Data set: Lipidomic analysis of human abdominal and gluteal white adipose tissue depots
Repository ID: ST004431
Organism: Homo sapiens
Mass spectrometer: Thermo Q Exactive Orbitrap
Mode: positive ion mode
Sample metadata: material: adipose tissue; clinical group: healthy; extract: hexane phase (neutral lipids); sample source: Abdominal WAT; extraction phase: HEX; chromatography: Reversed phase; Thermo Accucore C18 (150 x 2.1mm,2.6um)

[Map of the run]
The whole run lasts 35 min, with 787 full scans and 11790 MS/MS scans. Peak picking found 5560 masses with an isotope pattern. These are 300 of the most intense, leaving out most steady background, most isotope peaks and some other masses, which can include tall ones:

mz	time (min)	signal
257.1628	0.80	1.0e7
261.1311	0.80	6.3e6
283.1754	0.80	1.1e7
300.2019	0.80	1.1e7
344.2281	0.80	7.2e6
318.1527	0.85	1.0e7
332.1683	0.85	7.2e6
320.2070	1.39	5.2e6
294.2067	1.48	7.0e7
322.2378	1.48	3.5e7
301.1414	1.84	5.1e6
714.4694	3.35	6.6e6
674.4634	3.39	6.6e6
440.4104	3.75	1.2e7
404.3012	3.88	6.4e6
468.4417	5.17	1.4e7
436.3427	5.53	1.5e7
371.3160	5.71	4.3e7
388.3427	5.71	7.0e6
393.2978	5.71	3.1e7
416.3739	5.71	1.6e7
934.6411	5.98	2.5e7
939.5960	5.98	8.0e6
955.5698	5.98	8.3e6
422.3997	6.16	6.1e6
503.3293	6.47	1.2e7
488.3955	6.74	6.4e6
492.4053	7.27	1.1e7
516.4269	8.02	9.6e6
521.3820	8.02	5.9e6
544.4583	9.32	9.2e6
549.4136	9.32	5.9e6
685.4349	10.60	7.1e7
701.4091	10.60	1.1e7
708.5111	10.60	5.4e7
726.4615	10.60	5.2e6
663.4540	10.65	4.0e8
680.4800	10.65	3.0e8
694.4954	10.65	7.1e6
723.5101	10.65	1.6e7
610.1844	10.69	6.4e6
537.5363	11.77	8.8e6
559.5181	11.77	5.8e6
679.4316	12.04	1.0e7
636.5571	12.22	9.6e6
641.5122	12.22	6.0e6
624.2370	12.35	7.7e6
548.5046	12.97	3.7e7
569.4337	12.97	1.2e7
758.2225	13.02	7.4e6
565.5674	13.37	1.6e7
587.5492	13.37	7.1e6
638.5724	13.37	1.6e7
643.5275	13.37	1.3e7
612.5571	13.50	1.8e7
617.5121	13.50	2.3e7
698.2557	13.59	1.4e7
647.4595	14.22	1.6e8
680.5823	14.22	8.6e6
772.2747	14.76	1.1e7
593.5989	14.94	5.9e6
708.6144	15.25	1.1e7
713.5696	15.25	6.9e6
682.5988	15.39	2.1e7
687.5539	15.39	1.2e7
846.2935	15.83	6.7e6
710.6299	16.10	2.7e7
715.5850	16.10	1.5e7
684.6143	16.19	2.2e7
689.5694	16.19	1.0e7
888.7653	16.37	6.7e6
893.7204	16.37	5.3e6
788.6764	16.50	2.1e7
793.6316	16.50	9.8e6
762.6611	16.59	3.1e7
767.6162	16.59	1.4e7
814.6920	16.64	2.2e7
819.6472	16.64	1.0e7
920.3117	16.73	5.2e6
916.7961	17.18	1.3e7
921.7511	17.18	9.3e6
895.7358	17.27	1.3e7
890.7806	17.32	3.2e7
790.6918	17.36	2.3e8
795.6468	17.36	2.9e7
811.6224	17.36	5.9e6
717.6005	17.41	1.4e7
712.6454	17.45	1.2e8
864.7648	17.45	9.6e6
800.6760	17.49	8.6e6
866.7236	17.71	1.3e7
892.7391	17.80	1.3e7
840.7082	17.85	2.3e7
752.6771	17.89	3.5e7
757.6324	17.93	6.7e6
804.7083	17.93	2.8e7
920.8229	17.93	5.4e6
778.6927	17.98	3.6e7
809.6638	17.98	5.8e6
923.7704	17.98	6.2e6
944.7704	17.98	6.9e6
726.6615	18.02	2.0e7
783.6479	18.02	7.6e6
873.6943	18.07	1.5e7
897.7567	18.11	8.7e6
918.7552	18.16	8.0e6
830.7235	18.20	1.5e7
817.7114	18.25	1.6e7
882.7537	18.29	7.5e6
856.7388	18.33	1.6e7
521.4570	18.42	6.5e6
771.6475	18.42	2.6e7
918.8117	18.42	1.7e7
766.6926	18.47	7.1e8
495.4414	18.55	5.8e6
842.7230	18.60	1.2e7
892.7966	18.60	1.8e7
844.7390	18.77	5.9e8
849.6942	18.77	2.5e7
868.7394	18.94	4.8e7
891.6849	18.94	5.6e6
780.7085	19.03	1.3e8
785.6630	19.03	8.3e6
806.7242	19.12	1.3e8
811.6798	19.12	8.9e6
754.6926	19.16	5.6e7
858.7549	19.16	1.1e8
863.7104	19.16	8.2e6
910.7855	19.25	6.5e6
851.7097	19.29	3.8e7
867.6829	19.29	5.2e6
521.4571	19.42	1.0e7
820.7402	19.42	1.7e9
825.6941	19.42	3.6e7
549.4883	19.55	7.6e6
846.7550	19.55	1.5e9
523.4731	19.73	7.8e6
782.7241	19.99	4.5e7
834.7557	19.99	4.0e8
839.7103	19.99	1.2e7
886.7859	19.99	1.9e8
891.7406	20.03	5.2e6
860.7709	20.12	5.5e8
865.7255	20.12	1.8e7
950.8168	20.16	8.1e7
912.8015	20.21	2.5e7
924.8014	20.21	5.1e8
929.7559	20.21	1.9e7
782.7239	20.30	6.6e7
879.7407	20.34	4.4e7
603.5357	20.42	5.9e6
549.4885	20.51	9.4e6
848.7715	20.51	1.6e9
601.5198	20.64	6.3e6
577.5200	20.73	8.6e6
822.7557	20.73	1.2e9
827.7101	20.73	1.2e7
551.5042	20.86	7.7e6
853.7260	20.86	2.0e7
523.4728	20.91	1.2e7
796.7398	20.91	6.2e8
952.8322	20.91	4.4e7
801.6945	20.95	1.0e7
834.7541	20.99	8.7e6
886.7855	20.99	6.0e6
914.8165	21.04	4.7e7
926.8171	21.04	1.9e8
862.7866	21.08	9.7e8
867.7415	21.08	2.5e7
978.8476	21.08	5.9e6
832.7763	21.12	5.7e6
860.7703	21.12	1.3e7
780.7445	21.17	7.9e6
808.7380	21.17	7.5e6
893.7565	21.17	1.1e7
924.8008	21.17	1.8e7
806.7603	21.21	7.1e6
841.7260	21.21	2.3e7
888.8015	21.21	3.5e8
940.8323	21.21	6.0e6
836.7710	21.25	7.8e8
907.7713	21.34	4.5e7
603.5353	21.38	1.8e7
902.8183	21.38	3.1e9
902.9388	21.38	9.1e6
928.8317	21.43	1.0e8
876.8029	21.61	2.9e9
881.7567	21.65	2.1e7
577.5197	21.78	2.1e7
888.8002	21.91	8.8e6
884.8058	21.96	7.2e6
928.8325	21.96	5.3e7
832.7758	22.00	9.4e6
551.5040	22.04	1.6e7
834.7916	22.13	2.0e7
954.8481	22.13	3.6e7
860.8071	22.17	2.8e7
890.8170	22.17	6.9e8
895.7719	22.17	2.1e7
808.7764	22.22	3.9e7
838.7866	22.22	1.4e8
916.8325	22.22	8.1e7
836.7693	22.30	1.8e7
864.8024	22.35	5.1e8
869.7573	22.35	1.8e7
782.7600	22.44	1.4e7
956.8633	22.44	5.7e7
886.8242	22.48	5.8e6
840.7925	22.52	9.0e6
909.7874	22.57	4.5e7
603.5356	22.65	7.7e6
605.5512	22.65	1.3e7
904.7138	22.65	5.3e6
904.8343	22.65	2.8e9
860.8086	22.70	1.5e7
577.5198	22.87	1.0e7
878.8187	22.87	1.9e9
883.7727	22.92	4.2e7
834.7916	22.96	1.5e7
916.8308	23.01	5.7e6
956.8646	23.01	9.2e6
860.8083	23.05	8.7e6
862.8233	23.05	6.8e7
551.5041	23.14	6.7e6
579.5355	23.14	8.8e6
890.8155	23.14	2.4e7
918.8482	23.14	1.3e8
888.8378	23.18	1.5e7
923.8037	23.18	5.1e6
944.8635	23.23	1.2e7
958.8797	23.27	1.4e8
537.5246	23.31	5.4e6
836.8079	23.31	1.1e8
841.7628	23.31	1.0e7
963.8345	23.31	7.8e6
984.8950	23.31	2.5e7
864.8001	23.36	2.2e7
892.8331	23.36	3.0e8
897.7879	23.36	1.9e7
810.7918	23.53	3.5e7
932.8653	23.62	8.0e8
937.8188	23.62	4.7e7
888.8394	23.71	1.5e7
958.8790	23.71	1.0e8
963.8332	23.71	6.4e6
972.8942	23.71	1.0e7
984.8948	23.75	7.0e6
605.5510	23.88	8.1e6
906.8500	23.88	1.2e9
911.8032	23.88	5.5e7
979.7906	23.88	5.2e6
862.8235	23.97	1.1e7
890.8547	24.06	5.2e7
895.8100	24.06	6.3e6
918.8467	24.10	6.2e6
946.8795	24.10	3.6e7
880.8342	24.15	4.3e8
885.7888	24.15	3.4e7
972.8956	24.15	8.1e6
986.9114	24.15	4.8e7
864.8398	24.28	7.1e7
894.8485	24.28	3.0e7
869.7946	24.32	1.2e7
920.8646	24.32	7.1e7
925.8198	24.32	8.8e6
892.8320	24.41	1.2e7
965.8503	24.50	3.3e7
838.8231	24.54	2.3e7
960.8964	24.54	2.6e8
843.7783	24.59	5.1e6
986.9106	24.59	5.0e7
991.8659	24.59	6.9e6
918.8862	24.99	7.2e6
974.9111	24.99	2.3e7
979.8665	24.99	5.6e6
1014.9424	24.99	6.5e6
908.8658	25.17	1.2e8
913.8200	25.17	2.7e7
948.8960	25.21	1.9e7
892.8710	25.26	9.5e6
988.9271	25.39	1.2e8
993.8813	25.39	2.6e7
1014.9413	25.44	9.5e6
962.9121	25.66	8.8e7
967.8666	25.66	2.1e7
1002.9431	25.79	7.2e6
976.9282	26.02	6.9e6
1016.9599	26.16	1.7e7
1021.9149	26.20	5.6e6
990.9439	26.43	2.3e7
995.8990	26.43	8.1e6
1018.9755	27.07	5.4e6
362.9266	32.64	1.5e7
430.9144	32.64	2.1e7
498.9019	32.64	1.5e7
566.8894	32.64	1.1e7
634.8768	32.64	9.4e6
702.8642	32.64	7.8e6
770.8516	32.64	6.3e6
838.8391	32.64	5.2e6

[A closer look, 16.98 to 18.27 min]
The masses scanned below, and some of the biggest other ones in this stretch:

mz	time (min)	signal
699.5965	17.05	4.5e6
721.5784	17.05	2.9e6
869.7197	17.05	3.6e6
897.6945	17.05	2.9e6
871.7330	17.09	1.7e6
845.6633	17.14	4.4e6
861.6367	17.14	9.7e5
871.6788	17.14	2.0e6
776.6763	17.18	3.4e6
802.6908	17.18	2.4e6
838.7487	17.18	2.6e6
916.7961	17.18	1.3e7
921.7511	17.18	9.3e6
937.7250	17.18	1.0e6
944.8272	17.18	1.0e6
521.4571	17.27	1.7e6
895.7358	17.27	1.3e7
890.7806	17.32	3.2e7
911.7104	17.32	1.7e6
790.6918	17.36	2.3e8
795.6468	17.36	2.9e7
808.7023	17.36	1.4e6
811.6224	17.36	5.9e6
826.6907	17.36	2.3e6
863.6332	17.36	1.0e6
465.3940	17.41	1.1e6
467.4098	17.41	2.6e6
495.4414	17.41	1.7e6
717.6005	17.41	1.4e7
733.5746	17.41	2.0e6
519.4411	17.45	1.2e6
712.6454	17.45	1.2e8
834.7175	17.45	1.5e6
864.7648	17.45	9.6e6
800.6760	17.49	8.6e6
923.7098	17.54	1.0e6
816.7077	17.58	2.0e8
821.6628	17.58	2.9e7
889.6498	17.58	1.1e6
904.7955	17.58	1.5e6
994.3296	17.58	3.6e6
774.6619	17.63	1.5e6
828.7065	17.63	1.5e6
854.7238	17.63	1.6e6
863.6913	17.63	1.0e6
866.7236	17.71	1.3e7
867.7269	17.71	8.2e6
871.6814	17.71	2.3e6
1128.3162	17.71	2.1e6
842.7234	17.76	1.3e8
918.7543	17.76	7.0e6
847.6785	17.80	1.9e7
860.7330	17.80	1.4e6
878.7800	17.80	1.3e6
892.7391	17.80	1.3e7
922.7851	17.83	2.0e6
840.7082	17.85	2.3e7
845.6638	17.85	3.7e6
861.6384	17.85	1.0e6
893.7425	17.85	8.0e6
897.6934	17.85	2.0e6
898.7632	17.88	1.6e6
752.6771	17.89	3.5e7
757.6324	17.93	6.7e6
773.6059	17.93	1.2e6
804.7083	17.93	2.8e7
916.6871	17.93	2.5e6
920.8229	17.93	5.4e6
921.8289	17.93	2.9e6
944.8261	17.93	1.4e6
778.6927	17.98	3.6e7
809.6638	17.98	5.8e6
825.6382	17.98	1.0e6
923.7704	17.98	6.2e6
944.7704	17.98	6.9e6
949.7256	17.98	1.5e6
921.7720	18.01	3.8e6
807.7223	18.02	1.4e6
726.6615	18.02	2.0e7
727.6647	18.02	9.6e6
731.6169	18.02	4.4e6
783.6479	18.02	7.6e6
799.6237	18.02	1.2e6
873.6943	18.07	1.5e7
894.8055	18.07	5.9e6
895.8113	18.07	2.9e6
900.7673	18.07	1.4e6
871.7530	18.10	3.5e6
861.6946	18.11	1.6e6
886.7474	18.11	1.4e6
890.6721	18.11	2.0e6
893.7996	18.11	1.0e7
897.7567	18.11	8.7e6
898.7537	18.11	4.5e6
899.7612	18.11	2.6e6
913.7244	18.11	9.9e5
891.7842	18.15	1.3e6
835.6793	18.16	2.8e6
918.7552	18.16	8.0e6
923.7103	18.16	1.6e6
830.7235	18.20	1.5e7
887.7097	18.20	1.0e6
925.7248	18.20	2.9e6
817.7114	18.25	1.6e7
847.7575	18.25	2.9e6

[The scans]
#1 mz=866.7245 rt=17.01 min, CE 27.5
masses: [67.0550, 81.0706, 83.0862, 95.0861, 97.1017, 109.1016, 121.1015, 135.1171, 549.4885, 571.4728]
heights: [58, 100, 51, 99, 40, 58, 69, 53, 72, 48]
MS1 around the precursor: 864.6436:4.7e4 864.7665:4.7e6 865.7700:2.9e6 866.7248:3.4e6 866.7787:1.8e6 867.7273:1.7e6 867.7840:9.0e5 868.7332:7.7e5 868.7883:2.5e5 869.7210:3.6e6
triacylglycerol; TG 52:7; C55H92O6; [M+NH4]+. Only the total of carbons and double bonds is known.
Fragment ions:
67.0550 C5H7+
81.0706 C6H9+
83.0862 C6H11+
95.0861 C7H11+
97.1017 C7H13+
109.1016 C8H13+
549.4885 C35H65O4+
571.4728 C37H63O4+

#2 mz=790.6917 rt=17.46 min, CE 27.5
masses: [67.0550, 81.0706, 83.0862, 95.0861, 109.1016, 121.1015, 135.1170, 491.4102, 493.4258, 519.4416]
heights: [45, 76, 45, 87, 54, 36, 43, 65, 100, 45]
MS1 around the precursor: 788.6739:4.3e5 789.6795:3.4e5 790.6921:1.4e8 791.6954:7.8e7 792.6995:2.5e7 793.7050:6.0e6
Lipid: TG 46:3 (C49H88O6, [M+NH4]+). Sum composition; the individual chains are not resolved.
Fragment ions:
67.0550 C5H7+
81.0706 C6H9+
83.0862 C6H11+
95.0861 C7H11+
109.1016 C8H13+
491.4102 C31H55O4+
493.4258 C31H57O4+
519.4416 C33H59O4+

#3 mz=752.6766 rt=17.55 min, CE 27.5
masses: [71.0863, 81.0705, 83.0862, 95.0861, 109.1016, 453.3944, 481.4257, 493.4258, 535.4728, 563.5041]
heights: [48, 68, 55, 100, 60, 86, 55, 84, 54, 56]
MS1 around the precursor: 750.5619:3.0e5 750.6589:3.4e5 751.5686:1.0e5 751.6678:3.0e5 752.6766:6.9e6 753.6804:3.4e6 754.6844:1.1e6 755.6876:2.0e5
triacylglycerol; TG 43:1; C46H86O6; [M+NH4]+.
Fragment ions:
71.0863 C5H11+
81.0705 C6H9+
83.0862 C6H11+
95.0861 C7H11+
109.1016 C8H13+
453.3944 C28H53O4+
481.4257 C30H57O4+
493.4258 C31H57O4+
535.4728 C34H63O4+
563.5041 C36H67O4+ (loss of C10H23NO2)

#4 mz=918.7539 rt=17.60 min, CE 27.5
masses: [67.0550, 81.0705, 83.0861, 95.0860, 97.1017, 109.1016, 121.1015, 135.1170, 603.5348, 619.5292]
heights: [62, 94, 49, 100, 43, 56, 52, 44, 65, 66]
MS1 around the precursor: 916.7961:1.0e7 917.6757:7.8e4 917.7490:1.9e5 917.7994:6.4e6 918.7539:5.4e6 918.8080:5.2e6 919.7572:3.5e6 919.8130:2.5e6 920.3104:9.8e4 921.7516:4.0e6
Best ion formula, uncertain: C59H100NO6+.
Fragment ions:
67.0550 C5H7+
81.0705 C6H9+
83.0861 C6H11+
95.0860 C7H11+
97.1017 C7H13+
109.1016 C8H13+

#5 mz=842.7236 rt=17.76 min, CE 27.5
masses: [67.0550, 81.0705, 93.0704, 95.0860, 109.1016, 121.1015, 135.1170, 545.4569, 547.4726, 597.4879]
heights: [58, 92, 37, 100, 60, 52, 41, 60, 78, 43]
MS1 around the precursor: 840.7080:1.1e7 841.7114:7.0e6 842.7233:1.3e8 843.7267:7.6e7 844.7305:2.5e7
[M+NH4]+ of TG 50:5, C53H92O6 (rule-based lipid annotation).
Fragment ions:
67.0550 C5H7+
81.0705 C6H9+
93.0704 C7H9+
95.0860 C7H11+
109.1016 C8H13+
545.4569 C35H61O4+
547.4726 C35H63O4+

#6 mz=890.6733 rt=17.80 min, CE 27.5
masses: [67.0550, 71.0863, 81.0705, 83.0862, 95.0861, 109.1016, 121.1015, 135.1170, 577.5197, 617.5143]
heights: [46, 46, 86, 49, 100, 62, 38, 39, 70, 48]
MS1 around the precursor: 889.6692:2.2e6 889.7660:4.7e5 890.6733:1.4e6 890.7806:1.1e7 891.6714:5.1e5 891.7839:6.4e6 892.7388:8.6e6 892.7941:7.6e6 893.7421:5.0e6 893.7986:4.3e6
Fragments with one fitting formula: 109.1016 C8H13+, 95.0861 C7H11+, 83.0862 C6H11+, 81.0705 C6H9+, 71.0863 C5H11+, 67.0550 C5H7+. The spectrum may be mixed.

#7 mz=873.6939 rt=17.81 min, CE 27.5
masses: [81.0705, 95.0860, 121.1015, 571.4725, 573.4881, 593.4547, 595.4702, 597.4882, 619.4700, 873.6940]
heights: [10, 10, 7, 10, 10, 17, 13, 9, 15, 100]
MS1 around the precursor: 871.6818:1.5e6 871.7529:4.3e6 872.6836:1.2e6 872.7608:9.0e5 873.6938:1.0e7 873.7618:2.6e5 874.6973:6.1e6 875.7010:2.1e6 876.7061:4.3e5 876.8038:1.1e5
Best ion formula, uncertain: C55H94NaO6+.
Fragment ions:
81.0705 C6H9+
95.0860 C7H11+
593.4547 C37H62NaO4+
595.4702 C37H64NaO4+
619.4700 C39H64NaO4+
873.6940 precursor

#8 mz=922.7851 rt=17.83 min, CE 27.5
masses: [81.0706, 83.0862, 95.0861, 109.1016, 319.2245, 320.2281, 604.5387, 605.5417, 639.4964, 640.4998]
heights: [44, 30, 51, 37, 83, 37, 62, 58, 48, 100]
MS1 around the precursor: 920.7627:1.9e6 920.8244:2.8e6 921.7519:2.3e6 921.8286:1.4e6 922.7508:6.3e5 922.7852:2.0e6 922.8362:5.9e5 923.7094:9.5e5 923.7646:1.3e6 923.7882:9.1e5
Fragments with one fitting formula: 109.1016 C8H13+, 95.0861 C7H11+, 83.0862 C6H11+, 81.0706 C6H9+.

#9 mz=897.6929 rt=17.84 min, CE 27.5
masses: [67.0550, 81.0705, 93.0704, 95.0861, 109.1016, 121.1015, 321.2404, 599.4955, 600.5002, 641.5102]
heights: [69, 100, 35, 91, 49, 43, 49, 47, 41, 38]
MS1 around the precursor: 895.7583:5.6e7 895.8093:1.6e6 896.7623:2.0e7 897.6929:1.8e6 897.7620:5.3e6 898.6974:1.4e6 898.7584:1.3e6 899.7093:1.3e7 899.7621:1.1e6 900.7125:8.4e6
Ion C57H94NaO6+, likely [M+Na]+ of C57H94O6; structure open. This scan alone may not settle the call. Estimated probability 0.87. The spectrum may be mixed.
Fragment ions:
67.0550 C5H7+
81.0705 C6H9+
93.0704 C7H9+
95.0861 C7H11+
109.1016 C8H13+
321.2404 C18H34NaO3+

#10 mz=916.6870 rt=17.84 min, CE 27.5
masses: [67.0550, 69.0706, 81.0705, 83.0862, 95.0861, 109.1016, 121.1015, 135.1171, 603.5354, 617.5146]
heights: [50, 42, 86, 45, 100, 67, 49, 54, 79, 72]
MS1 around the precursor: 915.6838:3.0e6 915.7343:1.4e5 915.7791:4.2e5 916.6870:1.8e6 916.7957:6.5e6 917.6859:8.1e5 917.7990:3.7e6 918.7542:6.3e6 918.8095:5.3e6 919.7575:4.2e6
Fragments with one fitting formula: 109.1016 C8H13+, 95.0861 C7H11+, 83.0862 C6H11+, 81.0705 C6H9+, 69.0706 C5H9+, 67.0550 C5H7+. The spectrum may be mixed.

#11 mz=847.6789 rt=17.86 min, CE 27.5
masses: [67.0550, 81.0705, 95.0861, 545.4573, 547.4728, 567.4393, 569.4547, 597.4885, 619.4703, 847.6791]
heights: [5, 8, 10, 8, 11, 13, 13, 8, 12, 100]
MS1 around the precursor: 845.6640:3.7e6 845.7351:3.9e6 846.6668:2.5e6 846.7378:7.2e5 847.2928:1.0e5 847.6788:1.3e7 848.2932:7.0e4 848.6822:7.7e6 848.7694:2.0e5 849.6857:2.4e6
Comes out with scan 5, and the two masses fit one molecule, C53H92O6, as [M+NH4]+ there and [M+Na]+ here. So this ion is probably C53H92NaO6+.
Fragment ions:
67.0550 C5H7+
81.0705 C6H9+
95.0861 C7H11+
567.4393 C35H60NaO4+
569.4547 C35H62NaO4+
619.4703 C39H64NaO4+
847.6791 precursor

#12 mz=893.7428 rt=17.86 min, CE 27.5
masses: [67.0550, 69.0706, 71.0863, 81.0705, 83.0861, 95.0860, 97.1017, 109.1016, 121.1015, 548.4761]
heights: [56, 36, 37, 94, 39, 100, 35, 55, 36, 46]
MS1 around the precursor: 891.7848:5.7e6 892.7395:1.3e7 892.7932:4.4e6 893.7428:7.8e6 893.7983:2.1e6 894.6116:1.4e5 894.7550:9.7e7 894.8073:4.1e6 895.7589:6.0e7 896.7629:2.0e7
Best ion formula, uncertain: C57H98NO6+.

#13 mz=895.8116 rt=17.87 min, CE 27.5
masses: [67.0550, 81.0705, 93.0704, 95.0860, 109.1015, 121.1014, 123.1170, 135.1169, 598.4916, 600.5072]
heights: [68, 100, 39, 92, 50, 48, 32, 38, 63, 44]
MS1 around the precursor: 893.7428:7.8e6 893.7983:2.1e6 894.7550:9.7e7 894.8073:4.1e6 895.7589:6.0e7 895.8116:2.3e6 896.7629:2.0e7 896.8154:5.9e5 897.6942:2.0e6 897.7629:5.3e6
Fragments with one fitting formula: 123.1170 C9H15+, 109.1015 C8H13+, 95.0860 C7H11+, 93.0704 C7H9+, 81.0705 C6H9+, 67.0550 C5H7+. The spectrum may be mixed.

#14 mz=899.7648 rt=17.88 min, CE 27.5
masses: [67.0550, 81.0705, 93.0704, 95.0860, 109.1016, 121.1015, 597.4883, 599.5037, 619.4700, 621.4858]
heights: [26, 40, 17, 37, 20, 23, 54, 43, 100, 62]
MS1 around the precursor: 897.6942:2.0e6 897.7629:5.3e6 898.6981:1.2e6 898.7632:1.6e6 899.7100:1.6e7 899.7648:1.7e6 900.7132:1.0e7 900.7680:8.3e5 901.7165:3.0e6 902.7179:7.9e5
Fragments with one fitting formula: 109.1016 C8H13+, 95.0860 C7H11+, 93.0704 C7H9+, 81.0705 C6H9+, 67.0550 C5H7+. The spectrum may be mixed.

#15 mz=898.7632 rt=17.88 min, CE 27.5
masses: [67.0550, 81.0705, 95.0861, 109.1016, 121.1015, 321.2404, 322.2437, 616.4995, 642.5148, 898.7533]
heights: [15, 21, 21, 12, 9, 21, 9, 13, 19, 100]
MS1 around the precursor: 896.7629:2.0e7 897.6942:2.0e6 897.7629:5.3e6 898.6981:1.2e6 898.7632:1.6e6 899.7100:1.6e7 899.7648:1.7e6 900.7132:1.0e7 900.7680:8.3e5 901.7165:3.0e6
Fragments with one fitting formula: 109.1016 C8H13+, 95.0861 C7H11+, 81.0705 C6H9+, 67.0550 C5H7+.

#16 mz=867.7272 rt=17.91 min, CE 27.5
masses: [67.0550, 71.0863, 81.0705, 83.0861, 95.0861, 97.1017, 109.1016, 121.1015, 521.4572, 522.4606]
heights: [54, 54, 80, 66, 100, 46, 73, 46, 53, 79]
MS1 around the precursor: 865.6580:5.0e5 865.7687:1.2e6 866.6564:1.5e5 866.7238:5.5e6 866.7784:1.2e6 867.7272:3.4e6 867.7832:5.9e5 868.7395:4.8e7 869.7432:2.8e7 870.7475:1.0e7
Best ion formula, uncertain: C55H96NO6+.

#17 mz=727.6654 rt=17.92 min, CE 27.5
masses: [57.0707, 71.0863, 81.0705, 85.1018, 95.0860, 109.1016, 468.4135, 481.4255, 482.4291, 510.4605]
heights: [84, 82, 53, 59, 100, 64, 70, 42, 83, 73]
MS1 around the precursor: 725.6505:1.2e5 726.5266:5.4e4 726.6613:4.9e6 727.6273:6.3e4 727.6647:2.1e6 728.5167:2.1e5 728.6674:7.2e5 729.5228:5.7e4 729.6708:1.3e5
Best ion formula, uncertain: C44H88NO6+.

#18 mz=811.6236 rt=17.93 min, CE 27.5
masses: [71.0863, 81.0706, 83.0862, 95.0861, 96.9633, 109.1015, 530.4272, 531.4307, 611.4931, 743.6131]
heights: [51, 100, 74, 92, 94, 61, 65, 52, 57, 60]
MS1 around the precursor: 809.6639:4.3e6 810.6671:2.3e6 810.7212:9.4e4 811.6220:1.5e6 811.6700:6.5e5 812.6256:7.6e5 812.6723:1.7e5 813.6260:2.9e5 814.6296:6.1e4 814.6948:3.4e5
This mass peaks at the same time as that of scan 2, and together they fit one molecule, C49H88O6, as [M+NH4]+ there and [M+K]+ here. That would make the ion C49H88KO6+.
Fragment ions:
71.0863 C5H11+
81.0706 C6H9+
83.0862 C6H11+
95.0861 C7H11+
109.1015 C8H13+
530.4272 C36H59K+•

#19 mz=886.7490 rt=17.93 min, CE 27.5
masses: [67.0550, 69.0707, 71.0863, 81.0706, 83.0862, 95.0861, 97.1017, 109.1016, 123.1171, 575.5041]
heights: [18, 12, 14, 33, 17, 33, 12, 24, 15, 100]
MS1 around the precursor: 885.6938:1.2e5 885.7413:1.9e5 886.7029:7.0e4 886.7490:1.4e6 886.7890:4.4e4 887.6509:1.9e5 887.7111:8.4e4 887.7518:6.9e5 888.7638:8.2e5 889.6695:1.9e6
Ion C55H100NO7+, likely [M+NH4]+ of C55H96O7; structure open. Estimated probability 0.96.
Fragment ions:
67.0550 C5H7+
69.0707 C5H9+
71.0863 C5H11+
81.0706 C6H9+
83.0862 C6H11+
95.0861 C7H11+
97.1017 C7H13+
109.1016 C8H13+
123.1171 C9H15+
575.5041 C37H67O4+

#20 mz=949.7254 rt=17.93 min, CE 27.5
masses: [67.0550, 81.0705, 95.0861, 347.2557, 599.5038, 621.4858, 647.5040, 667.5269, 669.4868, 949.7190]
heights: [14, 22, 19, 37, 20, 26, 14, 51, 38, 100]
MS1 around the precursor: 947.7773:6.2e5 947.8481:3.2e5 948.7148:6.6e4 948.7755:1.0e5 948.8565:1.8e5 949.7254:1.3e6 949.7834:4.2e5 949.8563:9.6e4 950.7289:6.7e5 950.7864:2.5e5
Fragments with one fitting formula: 95.0861 C7H11+, 81.0705 C6H9+, 67.0550 C5H7+.

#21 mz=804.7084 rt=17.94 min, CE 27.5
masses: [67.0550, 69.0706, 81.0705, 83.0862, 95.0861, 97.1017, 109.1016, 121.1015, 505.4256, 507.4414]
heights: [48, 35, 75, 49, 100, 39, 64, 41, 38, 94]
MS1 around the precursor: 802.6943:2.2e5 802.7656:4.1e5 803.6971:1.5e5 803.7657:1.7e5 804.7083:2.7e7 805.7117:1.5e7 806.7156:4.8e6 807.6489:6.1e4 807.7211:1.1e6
[M+NH4]+ of TG 47:3, C50H90O6 (rule-based lipid annotation). Only the total of carbons and double bonds is known.
Fragment ions:
67.0550 C5H7+
69.0706 C5H9+
81.0705 C6H9+
83.0862 C6H11+
95.0861 C7H11+
97.1017 C7H13+
109.1016 C8H13+
505.4256 C32H57O4+
507.4414 C32H59O4+

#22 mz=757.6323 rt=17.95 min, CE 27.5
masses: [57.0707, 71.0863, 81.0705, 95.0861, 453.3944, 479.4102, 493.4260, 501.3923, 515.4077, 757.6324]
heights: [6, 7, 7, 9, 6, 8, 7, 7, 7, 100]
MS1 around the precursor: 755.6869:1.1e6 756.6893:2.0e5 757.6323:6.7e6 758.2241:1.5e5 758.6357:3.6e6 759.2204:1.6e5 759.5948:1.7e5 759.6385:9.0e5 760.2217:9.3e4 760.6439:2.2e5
This mass peaks at the same time as that of scan 3, and the two masses fit one molecule, C46H86O6, as [M+NH4]+ there and [M+Na]+ here. The ion is then C46H86NaO6+.
Fragment ions:
57.0707 C4H9+
71.0863 C5H11+
81.0705 C6H9+
95.0861 C7H11+
501.3923 C30H54NaO4+
515.4077 C31H56NaO4+
757.6324 precursor

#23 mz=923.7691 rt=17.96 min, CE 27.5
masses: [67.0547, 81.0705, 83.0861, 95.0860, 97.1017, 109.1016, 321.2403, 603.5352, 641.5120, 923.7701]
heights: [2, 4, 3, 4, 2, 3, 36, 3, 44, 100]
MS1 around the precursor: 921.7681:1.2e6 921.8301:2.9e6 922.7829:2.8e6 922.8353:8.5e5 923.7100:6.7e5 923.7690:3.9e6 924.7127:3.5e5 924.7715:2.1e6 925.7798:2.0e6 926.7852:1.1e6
Best ion formula, uncertain: C57H104NaO7+.
Fragment ions:
67.0547 C5H7+
81.0705 C6H9+
83.0861 C6H11+
95.0860 C7H11+
97.1017 C7H13+
109.1016 C8H13+
321.2403 C18H34NaO3+
641.5120 C39H70NaO5+
923.7701 precursor

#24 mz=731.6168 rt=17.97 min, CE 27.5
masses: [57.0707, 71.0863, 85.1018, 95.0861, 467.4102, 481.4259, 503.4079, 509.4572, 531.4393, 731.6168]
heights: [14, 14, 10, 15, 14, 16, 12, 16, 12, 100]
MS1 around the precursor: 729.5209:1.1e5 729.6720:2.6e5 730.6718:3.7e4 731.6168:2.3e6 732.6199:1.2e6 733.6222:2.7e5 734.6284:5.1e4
Best ion formula, uncertain: C44H84NaO6+.
Fragment ions:
57.0707 C4H9+
71.0863 C5H11+
85.1018 C6H13+
95.0861 C7H11+
503.4079 C30H56NaO4+
531.4393 C32H60NaO4+
731.6168 precursor

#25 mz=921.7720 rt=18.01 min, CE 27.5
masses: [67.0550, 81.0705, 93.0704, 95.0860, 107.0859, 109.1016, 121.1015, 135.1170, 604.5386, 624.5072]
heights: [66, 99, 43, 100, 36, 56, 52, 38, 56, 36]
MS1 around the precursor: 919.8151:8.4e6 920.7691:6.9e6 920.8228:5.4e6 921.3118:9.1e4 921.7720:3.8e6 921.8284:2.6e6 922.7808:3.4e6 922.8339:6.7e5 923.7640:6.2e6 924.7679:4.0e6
Best ion formula, uncertain: C59H102NO6+.

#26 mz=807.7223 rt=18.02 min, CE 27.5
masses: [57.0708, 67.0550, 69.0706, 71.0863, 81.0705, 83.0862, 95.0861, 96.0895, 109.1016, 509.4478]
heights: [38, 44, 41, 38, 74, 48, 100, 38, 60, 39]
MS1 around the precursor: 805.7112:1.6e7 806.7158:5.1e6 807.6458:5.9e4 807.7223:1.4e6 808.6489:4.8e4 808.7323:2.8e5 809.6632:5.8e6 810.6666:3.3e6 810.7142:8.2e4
Best ion formula, uncertain: C49H95N2O6+. Another ion of the same compound would help confirm this. Estimated probability 0.79.
Fragment ions:
57.0708 C4H9+
67.0550 C5H7+
69.0706 C5H9+
71.0863 C5H11+
81.0705 C6H9+
83.0862 C6H11+
95.0861 C7H11+
109.1016 C8H13+

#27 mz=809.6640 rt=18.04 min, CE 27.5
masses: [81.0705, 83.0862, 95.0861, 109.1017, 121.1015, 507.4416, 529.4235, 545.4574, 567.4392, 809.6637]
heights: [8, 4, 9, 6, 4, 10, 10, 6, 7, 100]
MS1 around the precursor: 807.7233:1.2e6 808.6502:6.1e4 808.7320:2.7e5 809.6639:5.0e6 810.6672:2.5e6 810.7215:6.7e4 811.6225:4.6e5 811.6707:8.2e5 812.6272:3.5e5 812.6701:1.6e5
Elutes with scan 21, and the two masses fit one molecule, C50H90O6, as [M+NH4]+ there and [M+Na]+ here. The ion is then C50H90NaO6+.
Fragment ions:
81.0705 C6H9+
83.0862 C6H11+
95.0861 C7H11+
109.1017 C8H13+
529.4235 C32H58NaO4+
567.4392 C35H60NaO4+
809.6637 precursor

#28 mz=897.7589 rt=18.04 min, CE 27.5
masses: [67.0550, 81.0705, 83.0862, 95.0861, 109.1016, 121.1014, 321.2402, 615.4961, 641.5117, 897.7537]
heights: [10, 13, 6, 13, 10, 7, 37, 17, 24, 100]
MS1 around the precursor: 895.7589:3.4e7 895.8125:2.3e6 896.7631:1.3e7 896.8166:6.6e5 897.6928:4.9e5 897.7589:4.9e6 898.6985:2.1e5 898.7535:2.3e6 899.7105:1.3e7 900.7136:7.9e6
Fragments with one fitting formula: 109.1016 C8H13+, 95.0861 C7H11+, 83.0862 C6H11+, 81.0705 C6H9+, 67.0550 C5H7+.

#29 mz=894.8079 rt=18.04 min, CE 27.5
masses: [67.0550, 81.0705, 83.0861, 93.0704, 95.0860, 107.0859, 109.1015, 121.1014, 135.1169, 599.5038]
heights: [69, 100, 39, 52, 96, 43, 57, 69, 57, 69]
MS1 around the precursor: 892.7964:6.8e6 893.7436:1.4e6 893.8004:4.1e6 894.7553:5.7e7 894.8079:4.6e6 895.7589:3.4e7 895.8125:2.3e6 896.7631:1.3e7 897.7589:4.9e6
Fragments with one fitting formula: 109.1015 C8H13+, 107.0859 C8H11+, 95.0860 C7H11+, 93.0704 C7H9+, 83.0861 C6H11+, 81.0705 C6H9+, 67.0550 C5H7+. The spectrum may be mixed.

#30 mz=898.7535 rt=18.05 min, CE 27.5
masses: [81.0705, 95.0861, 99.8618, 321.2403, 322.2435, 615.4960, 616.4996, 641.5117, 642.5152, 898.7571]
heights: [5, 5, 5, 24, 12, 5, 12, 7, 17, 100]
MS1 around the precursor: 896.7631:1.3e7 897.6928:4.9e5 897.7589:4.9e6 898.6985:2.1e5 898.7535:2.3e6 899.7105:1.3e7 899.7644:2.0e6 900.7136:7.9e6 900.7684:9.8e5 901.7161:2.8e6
Ion formula C55H102NaO7+; adduct and structure open. What was isolated is the M+1 isotope of that ion.

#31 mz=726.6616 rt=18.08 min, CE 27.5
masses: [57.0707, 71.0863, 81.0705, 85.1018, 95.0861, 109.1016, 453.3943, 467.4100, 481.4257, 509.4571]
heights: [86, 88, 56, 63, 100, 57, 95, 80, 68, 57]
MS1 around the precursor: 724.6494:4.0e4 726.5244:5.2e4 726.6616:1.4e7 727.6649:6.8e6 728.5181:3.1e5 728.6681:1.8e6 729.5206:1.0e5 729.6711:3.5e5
[M+NH4]+ of TG 41:0, C44H84O6 (rule-based lipid annotation). Only the total of carbons and double bonds is known.
Fragment ions:
57.0707 C4H9+
71.0863 C5H11+
81.0705 C6H9+
85.1018 C6H13+
95.0861 C7H11+
109.1016 C8H13+
453.3943 C28H53O4+
467.4100 C29H55O4+
481.4257 C30H57O4+
509.4571 C32H61O4+

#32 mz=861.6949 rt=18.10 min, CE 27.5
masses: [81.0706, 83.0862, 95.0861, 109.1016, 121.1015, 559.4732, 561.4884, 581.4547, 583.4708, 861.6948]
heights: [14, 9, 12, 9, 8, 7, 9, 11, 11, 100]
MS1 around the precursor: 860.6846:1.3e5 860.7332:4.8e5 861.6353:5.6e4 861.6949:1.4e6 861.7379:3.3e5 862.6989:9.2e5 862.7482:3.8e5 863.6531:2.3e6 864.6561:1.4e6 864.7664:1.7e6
Ion C54H94NaO6+, likely [M+Na]+ of C54H94O6; structure open. Estimated probability 0.80. Class: Glycerolipids.
Fragment ions:
81.0706 C6H9+
83.0862 C6H11+
95.0861 C7H11+
109.1016 C8H13+
581.4547 C36H62NaO4+
583.4708 C36H64NaO4+
861.6948 precursor

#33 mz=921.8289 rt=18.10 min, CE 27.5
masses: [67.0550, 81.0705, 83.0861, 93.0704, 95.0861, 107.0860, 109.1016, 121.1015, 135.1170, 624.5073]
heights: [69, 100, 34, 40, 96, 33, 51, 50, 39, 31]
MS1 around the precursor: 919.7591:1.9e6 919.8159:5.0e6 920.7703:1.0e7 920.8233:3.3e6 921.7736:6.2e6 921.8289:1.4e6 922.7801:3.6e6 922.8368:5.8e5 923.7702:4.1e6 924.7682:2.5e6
Best ion formula, uncertain: C61H109O5+. The spectrum may be mixed.
Fragment ions:
67.0550 C5H7+
81.0705 C6H9+
83.0861 C6H11+
93.0704 C7H9+
95.0861 C7H11+
107.0860 C8H11+
109.1016 C8H13+

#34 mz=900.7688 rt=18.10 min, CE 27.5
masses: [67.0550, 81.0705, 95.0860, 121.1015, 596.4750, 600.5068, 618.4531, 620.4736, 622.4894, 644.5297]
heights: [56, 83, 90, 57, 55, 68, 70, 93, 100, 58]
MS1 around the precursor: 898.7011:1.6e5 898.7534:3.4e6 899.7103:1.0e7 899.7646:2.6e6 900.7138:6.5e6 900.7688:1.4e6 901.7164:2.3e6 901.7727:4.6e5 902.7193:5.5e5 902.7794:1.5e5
Fragments with one fitting formula: 95.0860 C7H11+, 81.0705 C6H9+, 67.0550 C5H7+. The spectrum may be mixed.

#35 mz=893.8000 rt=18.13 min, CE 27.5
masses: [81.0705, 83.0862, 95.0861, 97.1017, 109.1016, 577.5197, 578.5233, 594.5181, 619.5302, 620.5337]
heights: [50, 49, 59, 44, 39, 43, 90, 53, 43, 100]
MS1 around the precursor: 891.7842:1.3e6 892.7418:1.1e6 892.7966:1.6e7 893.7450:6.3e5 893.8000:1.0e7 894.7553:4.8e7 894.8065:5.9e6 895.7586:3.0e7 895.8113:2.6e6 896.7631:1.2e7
Ion formula C55H106NO7+; adduct and structure open. Estimated probability 0.95. Class: Glycerolipids. What was isolated is the M+1 isotope of that ion.

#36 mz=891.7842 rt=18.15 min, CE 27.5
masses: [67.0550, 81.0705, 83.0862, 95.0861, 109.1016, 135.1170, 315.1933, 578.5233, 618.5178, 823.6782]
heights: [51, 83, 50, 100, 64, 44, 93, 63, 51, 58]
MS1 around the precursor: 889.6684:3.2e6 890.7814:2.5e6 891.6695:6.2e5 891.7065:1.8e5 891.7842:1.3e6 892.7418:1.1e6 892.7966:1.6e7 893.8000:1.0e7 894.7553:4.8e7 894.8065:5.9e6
Best ion formula, uncertain: C55H104NO7+.

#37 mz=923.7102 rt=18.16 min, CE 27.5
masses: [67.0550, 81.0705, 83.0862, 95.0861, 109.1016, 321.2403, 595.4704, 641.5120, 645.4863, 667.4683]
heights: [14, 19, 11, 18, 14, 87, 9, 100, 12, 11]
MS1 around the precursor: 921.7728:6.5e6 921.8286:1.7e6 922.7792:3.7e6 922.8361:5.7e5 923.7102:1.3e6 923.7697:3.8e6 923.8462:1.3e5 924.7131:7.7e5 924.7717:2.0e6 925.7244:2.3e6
Best ion formula, uncertain: C59H96NaO6+. The spectrum may be mixed.
Fragment ions:
67.0550 C5H7+
81.0705 C6H9+
83.0862 C6H11+
95.0861 C7H11+
109.1016 C8H13+
321.2403 C18H34NaO3+
595.4704 C37H64NaO4+
641.5120 C39H70NaO5+
645.4863 C41H66NaO4+

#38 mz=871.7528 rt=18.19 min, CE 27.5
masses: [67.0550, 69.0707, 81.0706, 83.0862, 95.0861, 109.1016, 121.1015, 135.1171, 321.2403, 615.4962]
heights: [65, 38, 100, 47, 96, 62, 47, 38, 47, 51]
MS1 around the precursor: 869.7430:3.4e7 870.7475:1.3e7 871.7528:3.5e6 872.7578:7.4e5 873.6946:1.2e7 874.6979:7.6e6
Best ion formula, uncertain: C54H99N2O6+. Another ion of the same compound would help confirm this. Estimated probability 0.83.
Fragment ions:
67.0550 C5H7+
69.0707 C5H9+
81.0706 C6H9+
83.0862 C6H11+
95.0861 C7H11+
109.1016 C8H13+
321.2403 C15H33N2O5+

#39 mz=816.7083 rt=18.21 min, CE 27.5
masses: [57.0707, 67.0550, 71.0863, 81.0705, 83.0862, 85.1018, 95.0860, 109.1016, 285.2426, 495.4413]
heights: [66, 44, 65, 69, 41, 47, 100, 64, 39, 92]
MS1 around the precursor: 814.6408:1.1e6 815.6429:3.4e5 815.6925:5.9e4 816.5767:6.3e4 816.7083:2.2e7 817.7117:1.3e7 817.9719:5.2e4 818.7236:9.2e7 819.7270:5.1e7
triacylglycerol; TG 48:4; C51H90O6; [M+NH4]+. Sum composition; the individual chains are not resolved.
Fragment ions:
57.0707 C4H9+
67.0550 C5H7+
71.0863 C5H11+
81.0705 C6H9+
83.0862 C6H11+
85.1018 C6H13+
95.0860 C7H11+
109.1016 C8H13+
285.2426 C17H33O3+
495.4413 C31H59O4+

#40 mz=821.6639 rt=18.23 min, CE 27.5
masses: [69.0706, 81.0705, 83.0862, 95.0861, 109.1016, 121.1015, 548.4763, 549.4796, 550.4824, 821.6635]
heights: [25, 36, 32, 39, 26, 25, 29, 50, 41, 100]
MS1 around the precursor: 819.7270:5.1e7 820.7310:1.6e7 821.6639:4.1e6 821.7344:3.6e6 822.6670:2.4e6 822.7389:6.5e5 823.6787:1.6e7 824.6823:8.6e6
Appears at about the same time as scan 39, and the two masses fit one molecule, C51H90O6, as [M+NH4]+ there and [M+Na]+ here. So this ion is probably C51H90NaO6+.
Fragment ions:
69.0706 C5H9+
81.0705 C6H9+
83.0862 C6H11+
95.0861 C7H11+
109.1016 C8H13+
821.6635 precursor

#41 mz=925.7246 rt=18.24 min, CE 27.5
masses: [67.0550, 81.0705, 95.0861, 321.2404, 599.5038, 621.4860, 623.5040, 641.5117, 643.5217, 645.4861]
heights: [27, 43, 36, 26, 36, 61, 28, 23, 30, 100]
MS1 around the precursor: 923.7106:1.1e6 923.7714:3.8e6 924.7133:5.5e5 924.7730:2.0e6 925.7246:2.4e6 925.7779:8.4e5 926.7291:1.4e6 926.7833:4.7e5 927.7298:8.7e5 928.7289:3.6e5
Best ion formula, uncertain: C59H98NaO6+.
Fragment ions:
67.0550 C5H7+
81.0705 C6H9+
95.0861 C7H11+
321.2404 C18H34NaO3+
621.4860 C39H66NaO4+
645.4861 C41H66NaO4+

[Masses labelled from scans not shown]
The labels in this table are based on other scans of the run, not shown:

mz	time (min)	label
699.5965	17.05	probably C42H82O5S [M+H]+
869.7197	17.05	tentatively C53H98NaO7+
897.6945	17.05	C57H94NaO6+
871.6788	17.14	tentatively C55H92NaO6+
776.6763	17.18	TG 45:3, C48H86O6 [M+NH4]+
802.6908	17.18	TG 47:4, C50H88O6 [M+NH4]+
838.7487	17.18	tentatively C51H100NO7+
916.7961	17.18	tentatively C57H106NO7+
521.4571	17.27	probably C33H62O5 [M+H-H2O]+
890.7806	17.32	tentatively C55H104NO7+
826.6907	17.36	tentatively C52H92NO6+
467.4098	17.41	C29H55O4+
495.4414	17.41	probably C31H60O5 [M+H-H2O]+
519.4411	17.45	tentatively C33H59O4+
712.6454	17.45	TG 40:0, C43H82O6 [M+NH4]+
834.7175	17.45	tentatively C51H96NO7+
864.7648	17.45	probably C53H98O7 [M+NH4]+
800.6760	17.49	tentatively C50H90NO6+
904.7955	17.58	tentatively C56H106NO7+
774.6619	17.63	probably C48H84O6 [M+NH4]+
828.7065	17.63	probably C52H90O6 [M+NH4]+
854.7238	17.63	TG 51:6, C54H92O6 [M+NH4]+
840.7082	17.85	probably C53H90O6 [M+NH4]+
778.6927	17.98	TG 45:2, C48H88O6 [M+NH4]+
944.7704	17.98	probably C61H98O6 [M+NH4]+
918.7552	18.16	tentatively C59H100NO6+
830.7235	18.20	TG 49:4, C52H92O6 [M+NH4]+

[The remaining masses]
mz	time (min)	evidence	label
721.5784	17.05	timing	probably [M+Na]+ of the molecule that gives 699.5965 (C42H82O5S)
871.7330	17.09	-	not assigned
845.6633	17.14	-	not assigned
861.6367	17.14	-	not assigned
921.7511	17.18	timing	probably [M+Na]+ of the molecule that gives 916.7961 (tentatively C57H102O7)
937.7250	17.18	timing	probably [M+K]+ of the molecule that gives 916.7961 (tentatively C57H102O7)
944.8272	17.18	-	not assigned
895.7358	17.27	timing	probably [M+Na]+ of the molecule that gives 890.7806 (tentatively C55H100O7)
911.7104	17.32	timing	probably [M+K]+ of the molecule that gives 890.7806 (tentatively C55H100O7)
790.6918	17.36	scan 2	TG 46:3, C49H88O6 [M+NH4]+
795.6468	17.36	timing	probably [M+Na]+ of the molecule that gives 790.6918 (TG 46:3)
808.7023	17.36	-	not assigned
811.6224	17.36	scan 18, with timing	probably [M+K]+ of the molecule that gives 790.6918 (TG 46:3)
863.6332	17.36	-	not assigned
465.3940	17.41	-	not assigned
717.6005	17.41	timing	probably [M+Na]+ of the molecule that gives 712.6454 (TG 40:0)
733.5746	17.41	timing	probably [M+K]+ of the molecule that gives 712.6454 (TG 40:0)
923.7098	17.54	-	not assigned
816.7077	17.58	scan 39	TG 48:4, C51H90O6 [M+NH4]+
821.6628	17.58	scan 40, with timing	probably [M+Na]+ of the molecule that gives 816.7077 (TG 48:4)
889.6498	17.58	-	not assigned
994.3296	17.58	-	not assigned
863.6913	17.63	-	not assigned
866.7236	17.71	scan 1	TG 52:7, C55H92O6 [M+NH4]+
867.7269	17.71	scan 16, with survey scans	probably an isotope peak of 866.7236
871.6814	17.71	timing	probably [M+Na]+ of the molecule that gives 866.7236 (TG 52:7)
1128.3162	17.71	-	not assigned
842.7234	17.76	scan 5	TG 50:5, C53H92O6 [M+NH4]+
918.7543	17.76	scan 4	tentatively C59H100NO6+
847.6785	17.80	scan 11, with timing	probably [M+Na]+ of the molecule that gives 842.7234 (TG 50:5)
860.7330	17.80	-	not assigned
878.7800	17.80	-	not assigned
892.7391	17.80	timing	probably [M+NH4]+ of the molecule that gives 897.6934 (C57H94O6)
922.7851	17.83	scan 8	not assigned
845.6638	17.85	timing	probably [M+Na]+ of the molecule that gives 840.7082 (C53H90O6)
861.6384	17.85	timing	probably [M+K]+ of the molecule that gives 840.7082 (C53H90O6)
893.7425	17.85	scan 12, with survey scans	probably an isotope peak of 892.7391
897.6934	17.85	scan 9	probably C57H94O6 [M+Na]+ (the spectrum may be mixed)
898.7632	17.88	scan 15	not assigned
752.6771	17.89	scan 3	TG 43:1, C46H86O6 [M+NH4]+
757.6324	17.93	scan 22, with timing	probably [M+Na]+ of the molecule that gives 752.6771 (TG 43:1)
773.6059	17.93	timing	probably [M+K]+ of the molecule that gives 752.6771 (TG 43:1)
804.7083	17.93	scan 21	TG 47:3, C50H90O6 [M+NH4]+
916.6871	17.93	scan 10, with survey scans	probably an isotope peak of 915.6838
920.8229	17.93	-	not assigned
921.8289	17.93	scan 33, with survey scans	probably an isotope peak of 920.8229, and not the ion that its scan alone suggests
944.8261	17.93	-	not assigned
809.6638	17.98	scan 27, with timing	probably [M+Na]+ of the molecule that gives 804.7083 (TG 47:3)
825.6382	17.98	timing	probably [M+K]+ of the molecule that gives 804.7083 (TG 47:3)
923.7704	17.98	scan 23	tentatively C57H104NaO7+
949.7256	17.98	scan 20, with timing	probably [M+Na]+ of the molecule that gives 944.7704 (C61H98O6)
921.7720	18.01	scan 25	perhaps an isotope peak of C59H102NO6+
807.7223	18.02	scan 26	tentatively C49H95N2O6+
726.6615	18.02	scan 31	TG 41:0, C44H84O6 [M+NH4]+
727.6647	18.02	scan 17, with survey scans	probably an isotope peak of 726.6615
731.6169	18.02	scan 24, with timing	probably [M+Na]+ of the molecule that gives 726.6615 (TG 41:0)
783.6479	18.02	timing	probably [M+Na]+ of the molecule that gives 778.6927 (TG 45:2)
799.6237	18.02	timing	probably [M+K]+ of the molecule that gives 778.6927 (TG 45:2)
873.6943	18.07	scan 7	tentatively C55H94NaO6+
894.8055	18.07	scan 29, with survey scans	probably an isotope peak of 892.7964
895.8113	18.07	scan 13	not assigned
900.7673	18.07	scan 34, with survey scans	probably an isotope peak of 899.7645
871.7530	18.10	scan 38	tentatively C54H99N2O6+
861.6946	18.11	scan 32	probably C54H94O6 [M+Na]+
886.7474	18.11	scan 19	probably C55H96O7 [M+NH4]+
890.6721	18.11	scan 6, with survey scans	probably an isotope peak of 889.6688
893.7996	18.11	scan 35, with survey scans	probably an isotope peak of 892.7964
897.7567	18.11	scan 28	not assigned
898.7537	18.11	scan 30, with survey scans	probably an isotope peak of 897.7567
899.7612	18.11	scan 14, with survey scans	probably an isotope peak of 897.7567
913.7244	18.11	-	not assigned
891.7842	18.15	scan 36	perhaps an isotope peak of C55H104NO7+
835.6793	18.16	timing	probably [M+Na]+ of the molecule that gives 830.7235 (TG 49:4)
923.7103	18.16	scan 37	tentatively C59H96NaO6+ (the spectrum may be mixed)
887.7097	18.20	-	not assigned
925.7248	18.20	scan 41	tentatively C59H98NaO6+
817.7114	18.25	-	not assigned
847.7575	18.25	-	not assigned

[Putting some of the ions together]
- At 17.05 min, 2 masses probably come from one molecule, C42H82O5S: 699.5965 [M+H]+ and 721.5784 [M+Na]+.
- At 17.18 min, 3 masses probably come from one molecule, C57H102O7: 916.7961 [M+NH4]+, 921.7511 [M+Na]+ and 937.7250 [M+K]+.
- At 17.32 min, 3 masses probably come from one molecule, C55H100O7: 890.7806 [M+NH4]+, 895.7358 [M+Na]+ and 911.7104 [M+K]+.
- At 17.36 min, 3 masses probably come from one molecule, TG 46:3 (C49H88O6): 790.6918 [M+NH4]+, 795.6468 [M+Na]+ and 811.6224 [M+K]+.
- At 17.45 min, 3 masses probably come from one molecule, TG 40:0 (C43H82O6): 712.6454 [M+NH4]+, 717.6005 [M+Na]+ and 733.5746 [M+K]+.
- At 17.58 min, 2 masses probably come from one molecule, TG 48:4 (C51H90O6): 816.7077 [M+NH4]+ and 821.6628 [M+Na]+.
- At 17.71 min, 2 masses probably come from one molecule, TG 52:7 (C55H92O6): 866.7236 [M+NH4]+ and 871.6814 [M+Na]+.
- At 17.76 min, 2 masses probably come from one molecule, TG 50:5 (C53H92O6): 842.7234 [M+NH4]+ and 847.6785 [M+Na]+.
- At 17.85 min, 2 masses probably come from one molecule, C57H94O6: 897.6934 [M+Na]+ and 892.7391 [M+NH4]+.
- At 17.85 min, 3 masses probably come from one molecule, C53H90O6: 840.7082 [M+NH4]+, 845.6638 [M+Na]+ and 861.6384 [M+K]+.
- At 17.89 min, 3 masses probably come from one molecule, TG 43:1 (C46H86O6): 752.6771 [M+NH4]+, 757.6324 [M+Na]+ and 773.6059 [M+K]+.
- At 17.93 min, 3 masses probably come from one molecule, TG 47:3 (C50H90O6): 804.7083 [M+NH4]+, 809.6638 [M+Na]+ and 825.6382 [M+K]+.
- At 17.98 min, 3 masses probably come from one molecule, TG 45:2 (C48H88O6): 778.6927 [M+NH4]+, 783.6479 [M+Na]+ and 799.6237 [M+K]+.
- At 17.98 min, 2 masses probably come from one molecule, C61H98O6: 944.7704 [M+NH4]+ and 949.7256 [M+Na]+.
- At 18.02 min, 2 masses probably come from one molecule, TG 41:0 (C44H84O6): 726.6615 [M+NH4]+ and 731.6169 [M+Na]+.
- At 18.20 min, 2 masses probably come from one molecule, TG 49:4 (C52H92O6): 830.7235 [M+NH4]+ and 835.6793 [M+Na]+.